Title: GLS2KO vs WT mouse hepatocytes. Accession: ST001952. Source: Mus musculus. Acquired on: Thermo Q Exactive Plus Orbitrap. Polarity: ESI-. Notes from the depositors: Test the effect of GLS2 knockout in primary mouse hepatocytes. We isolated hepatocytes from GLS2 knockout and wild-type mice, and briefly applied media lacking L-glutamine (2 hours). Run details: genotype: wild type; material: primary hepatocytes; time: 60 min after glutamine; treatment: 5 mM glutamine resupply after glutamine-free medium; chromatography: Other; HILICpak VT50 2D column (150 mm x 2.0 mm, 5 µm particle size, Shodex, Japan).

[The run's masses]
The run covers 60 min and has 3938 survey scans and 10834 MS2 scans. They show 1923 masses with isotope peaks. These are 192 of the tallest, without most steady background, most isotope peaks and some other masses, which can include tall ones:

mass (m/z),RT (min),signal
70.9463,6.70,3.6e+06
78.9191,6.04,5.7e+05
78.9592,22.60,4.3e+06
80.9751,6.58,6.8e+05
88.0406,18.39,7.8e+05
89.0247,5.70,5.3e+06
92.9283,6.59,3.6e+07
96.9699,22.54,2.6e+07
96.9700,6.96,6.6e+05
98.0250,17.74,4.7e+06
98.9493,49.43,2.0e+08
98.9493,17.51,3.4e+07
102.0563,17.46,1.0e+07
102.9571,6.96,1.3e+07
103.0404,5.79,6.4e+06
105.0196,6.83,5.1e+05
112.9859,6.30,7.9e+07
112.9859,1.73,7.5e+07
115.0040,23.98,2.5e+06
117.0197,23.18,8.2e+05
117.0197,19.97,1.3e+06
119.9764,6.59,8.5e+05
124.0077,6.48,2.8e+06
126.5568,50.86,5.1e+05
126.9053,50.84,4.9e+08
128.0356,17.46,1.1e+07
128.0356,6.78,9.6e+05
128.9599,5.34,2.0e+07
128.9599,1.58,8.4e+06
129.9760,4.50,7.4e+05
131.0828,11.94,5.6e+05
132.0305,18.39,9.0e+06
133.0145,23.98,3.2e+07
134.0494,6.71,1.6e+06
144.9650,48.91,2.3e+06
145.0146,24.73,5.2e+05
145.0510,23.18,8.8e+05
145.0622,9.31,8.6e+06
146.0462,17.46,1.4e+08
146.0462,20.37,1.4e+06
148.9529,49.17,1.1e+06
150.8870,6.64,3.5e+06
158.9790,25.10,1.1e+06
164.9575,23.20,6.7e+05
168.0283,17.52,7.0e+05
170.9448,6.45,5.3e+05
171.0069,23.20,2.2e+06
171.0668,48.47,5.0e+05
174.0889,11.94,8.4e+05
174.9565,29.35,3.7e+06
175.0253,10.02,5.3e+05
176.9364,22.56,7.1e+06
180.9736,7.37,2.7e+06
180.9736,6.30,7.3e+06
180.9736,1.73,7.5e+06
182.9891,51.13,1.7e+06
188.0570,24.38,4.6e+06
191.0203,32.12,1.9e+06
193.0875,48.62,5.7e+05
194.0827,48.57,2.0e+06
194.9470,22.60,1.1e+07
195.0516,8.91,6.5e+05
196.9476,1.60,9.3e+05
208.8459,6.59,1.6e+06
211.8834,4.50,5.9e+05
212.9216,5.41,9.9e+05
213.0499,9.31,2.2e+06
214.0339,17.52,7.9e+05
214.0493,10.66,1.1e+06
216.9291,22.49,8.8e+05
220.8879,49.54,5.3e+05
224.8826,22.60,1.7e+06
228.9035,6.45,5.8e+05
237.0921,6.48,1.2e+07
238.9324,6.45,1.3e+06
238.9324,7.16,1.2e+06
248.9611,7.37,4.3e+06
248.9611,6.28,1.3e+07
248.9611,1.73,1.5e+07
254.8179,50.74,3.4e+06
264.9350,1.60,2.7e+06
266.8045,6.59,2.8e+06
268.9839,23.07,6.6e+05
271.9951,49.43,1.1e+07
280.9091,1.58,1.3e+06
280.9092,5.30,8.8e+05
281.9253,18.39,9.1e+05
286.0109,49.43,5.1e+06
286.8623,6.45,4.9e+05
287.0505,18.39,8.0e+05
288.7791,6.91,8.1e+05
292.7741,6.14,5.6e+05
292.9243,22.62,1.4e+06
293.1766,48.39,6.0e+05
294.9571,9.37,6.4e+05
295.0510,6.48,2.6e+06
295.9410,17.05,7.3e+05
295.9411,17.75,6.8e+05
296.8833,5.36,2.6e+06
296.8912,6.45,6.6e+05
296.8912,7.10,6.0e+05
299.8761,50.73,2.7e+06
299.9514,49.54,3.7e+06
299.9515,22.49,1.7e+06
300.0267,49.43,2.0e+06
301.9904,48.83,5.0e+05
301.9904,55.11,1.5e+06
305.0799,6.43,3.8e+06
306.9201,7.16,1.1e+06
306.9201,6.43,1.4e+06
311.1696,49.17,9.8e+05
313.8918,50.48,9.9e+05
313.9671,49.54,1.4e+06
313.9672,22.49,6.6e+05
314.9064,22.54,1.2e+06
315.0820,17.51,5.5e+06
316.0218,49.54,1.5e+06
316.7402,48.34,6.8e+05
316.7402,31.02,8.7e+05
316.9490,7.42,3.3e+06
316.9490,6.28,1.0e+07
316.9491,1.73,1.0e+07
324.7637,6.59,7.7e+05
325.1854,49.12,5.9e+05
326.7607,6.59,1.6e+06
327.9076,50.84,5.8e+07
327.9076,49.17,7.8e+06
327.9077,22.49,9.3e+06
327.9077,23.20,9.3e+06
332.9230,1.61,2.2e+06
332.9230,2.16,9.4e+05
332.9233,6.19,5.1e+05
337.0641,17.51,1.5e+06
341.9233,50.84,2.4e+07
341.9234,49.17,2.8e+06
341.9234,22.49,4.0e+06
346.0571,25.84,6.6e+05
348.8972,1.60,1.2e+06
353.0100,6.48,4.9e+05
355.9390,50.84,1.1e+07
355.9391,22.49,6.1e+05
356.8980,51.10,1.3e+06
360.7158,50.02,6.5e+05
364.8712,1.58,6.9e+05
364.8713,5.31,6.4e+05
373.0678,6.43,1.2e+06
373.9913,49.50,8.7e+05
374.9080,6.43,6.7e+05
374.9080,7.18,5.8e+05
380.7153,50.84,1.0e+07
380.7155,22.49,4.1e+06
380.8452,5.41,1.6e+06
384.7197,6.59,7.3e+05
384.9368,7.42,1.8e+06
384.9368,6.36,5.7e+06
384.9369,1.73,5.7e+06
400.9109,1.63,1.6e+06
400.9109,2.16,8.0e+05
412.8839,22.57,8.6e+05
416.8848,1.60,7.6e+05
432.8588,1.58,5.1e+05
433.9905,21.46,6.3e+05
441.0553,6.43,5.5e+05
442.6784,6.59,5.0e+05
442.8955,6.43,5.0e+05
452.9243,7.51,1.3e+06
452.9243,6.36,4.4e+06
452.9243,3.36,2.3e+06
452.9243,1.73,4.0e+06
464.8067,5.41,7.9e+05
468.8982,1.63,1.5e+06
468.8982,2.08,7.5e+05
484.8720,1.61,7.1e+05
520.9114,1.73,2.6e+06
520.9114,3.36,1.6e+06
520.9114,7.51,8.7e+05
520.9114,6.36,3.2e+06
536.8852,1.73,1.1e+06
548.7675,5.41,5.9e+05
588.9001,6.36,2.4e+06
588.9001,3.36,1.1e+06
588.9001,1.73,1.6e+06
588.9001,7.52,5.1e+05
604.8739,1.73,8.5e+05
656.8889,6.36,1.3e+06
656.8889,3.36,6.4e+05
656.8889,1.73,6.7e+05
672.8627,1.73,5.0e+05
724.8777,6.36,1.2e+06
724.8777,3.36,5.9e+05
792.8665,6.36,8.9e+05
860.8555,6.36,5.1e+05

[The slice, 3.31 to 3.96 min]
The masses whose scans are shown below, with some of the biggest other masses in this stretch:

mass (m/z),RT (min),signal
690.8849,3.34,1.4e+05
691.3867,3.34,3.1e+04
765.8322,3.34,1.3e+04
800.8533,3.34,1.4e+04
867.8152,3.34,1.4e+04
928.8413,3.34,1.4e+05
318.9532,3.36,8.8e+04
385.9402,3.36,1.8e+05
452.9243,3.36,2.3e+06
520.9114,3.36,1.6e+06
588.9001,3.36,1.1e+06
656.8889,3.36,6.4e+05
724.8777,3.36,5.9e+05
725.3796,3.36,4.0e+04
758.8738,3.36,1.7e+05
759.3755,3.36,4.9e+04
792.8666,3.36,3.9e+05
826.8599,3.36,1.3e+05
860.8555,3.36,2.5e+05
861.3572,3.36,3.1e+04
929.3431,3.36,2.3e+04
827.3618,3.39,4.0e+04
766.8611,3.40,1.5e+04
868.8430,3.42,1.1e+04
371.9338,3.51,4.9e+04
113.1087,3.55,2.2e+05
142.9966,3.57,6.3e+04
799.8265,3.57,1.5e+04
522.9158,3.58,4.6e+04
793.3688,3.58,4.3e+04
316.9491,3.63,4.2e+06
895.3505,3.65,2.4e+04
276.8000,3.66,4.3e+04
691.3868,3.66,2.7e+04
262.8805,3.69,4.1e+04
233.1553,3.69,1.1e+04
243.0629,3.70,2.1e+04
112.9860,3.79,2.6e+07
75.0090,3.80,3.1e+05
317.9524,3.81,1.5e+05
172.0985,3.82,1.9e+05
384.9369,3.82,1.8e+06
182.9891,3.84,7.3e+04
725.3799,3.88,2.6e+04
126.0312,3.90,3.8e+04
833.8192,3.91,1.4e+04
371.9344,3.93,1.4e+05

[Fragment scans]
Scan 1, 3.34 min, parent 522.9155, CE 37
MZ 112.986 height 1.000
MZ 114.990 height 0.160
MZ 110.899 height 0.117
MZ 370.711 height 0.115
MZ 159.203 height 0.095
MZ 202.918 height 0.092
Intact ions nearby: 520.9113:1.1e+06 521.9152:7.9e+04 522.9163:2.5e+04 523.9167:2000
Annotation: Likely inorganic or metal-containing ion. (p = 0.65)

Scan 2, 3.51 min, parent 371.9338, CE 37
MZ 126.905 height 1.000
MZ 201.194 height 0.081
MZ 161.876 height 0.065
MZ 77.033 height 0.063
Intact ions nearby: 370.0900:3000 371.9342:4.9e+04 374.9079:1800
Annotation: Likely inorganic or metal-containing ion. (p = 0.65)

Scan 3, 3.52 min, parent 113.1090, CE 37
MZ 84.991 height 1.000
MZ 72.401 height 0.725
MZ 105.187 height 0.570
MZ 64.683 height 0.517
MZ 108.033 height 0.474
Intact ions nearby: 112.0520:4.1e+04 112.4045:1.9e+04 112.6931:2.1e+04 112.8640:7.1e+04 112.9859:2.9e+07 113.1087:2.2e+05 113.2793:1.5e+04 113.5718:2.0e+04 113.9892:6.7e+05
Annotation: Ion formula probably C6H13N2-. A better scan would help confirm this. Some main peaks are unassigned, so the spectrum may be mixed. The spectrum may be mixed.

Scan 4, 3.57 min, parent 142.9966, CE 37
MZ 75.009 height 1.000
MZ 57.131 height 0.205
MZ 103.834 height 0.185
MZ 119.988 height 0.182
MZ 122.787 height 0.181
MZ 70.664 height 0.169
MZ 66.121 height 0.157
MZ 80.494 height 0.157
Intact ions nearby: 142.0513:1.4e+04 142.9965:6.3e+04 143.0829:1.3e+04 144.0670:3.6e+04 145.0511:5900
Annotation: Ion formula probably C3H4NaO5-. Another ion of the same compound would help confirm this. Some main peaks are unassigned, so the spectrum may be mixed.

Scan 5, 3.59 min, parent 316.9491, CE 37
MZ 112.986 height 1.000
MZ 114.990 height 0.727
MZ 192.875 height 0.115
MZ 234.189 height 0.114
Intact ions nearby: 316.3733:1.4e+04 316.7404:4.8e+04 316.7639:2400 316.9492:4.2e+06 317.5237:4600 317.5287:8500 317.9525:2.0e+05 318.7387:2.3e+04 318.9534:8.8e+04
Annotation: Reads as salt cluster ion (C5HO6F6Na2-). A better scan would help confirm this. (p = 0.93)

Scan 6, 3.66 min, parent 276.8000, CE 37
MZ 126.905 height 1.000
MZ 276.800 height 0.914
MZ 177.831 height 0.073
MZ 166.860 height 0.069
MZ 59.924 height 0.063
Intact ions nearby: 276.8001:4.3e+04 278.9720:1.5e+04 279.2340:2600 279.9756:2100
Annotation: Likely inorganic or metal-containing ion. (p = 0.65)

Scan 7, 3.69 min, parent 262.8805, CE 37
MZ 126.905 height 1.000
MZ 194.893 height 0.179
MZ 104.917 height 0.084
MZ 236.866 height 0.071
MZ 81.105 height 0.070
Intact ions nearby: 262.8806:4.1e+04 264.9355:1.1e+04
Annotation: Likely inorganic or metal-containing ion. (p = 0.65)

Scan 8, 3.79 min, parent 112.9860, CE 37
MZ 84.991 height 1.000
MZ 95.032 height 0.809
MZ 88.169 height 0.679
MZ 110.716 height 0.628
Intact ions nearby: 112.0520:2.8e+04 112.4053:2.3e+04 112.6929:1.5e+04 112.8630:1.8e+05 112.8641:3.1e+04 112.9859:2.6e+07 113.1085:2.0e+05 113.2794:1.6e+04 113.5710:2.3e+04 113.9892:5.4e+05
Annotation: The ion is C2F3O2-. A better scan would help confirm this. Some main peaks are unassigned, so the spectrum may be mixed.

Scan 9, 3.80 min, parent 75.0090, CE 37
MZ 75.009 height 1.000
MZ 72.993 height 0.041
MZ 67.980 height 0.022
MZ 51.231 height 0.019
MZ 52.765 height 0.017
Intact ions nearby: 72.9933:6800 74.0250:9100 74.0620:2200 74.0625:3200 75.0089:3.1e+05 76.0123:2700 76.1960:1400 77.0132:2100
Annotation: Ion formula probably C2H3O3-. May be an in-source fragment.

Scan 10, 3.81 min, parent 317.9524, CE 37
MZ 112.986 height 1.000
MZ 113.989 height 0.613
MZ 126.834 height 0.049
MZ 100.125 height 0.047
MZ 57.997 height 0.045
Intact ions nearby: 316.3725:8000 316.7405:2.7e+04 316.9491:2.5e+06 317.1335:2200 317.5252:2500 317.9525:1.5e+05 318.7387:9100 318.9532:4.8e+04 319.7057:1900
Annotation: Likely inorganic or metal-containing ion. A better scan would help confirm this. (p = 0.78)

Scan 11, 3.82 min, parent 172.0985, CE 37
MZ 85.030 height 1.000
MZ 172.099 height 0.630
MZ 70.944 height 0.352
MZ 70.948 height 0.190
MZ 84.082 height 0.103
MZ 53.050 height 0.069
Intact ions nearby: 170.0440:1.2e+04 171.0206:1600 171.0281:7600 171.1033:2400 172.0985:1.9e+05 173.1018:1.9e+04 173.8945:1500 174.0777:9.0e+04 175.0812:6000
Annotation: Ion C8H14NO3-, likely [M-H]- of C8H15NO3; structure open. (p = 0.85).
Peak formulas, by exact mass:
  172.099: C8H14NO3- precursor
  85.030: C4H5O2- (loss of C4H9NO)
  84.082: C5H10N- (loss of C3H4O3)

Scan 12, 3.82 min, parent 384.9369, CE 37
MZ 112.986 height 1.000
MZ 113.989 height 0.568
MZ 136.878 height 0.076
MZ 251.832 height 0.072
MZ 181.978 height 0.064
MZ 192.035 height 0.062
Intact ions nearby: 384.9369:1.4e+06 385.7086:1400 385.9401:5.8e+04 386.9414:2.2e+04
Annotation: Likely inorganic or metal-containing ion. (p = 0.80)

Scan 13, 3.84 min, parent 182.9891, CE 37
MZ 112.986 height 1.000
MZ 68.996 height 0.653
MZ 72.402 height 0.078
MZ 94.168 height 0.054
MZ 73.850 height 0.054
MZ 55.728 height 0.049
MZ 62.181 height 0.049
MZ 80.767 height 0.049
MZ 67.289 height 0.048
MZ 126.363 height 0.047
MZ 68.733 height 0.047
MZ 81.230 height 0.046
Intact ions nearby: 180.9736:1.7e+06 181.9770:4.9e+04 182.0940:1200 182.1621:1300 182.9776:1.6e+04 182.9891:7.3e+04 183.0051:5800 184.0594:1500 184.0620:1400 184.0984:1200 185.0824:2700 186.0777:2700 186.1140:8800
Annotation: The ion is C3HF6O2-. (p = 0.99).
Peak formulas, by exact mass:
  112.986: C2F3O2- (loss of CHF3)
  68.996: CF3-

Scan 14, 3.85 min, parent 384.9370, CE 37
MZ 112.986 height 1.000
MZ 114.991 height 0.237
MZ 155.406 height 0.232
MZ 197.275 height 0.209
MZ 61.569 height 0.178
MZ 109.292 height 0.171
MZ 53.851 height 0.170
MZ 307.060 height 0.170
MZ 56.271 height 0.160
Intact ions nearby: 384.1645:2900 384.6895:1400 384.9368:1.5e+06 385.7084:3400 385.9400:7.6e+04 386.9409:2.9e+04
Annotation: Likely inorganic or metal-containing ion. A better scan would help confirm this. (p = 0.78)

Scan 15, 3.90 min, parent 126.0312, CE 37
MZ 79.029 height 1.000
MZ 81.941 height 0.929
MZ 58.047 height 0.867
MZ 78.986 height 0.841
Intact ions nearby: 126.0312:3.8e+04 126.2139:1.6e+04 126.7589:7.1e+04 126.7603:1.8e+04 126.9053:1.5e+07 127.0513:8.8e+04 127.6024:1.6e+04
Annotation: Ion formula probably C4H4N3O2-. Some main peaks are unassigned, so the spectrum may be mixed.

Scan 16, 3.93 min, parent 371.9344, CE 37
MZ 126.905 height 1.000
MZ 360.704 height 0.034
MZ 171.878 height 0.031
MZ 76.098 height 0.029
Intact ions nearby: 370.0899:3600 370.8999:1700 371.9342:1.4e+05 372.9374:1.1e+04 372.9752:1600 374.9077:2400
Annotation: Likely inorganic or metal-containing ion. (p = 0.65)

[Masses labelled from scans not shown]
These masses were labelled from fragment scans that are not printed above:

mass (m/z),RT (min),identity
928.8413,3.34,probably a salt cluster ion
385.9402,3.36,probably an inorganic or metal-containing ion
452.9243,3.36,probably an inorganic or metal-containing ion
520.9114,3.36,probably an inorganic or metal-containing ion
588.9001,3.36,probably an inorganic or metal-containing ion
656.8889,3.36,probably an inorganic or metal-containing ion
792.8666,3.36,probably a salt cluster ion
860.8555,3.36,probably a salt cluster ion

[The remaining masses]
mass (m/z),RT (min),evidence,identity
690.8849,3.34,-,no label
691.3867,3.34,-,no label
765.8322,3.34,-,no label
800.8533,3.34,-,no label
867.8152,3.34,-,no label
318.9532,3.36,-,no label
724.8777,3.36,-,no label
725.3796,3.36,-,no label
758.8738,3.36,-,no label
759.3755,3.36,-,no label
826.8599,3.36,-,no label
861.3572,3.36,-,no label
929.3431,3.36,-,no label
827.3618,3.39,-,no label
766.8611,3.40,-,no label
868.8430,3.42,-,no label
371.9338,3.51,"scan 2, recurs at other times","probably an inorganic or metal-containing ion (perhaps background, or a peak's tail)"
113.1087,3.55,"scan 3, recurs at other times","tentatively C6H13N2- (the spectrum may be mixed) (perhaps background, or a peak's tail)"
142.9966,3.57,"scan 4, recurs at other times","tentatively C3H4NaO5- (the spectrum may be mixed) (perhaps background, or a peak's tail)"
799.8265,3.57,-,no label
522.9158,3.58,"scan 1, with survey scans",probably an isotope peak of 520.9114
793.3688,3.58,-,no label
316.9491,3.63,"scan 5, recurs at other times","probably a salt cluster ion (perhaps background, or a peak's tail)"
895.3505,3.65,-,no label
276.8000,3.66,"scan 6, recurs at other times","probably an inorganic or metal-containing ion (perhaps background, or a peak's tail)"
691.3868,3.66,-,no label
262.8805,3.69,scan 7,probably an inorganic or metal-containing ion
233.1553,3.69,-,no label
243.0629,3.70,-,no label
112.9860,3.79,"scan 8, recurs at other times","probably C2F3O2- (the spectrum may be mixed) (perhaps background, or a peak's tail)"
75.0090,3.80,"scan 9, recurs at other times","tentatively C2H3O3- (perhaps background, or a peak's tail)"
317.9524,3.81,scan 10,probably an inorganic or metal-containing ion
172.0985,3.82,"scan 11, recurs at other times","probably C8H15NO3 [M-H]- (perhaps background, or a peak's tail)"
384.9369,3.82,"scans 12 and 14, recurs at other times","probably an inorganic or metal-containing ion (perhaps background, or a peak's tail)"
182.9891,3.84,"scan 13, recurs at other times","C3HF6O2- (perhaps background, or a peak's tail)"
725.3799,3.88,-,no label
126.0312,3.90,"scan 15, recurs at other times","tentatively C4H4N3O2- (the spectrum may be mixed) (perhaps background, or a peak's tail)"
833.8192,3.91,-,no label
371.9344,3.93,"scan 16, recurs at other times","probably an inorganic or metal-containing ion (perhaps background, or a peak's tail)"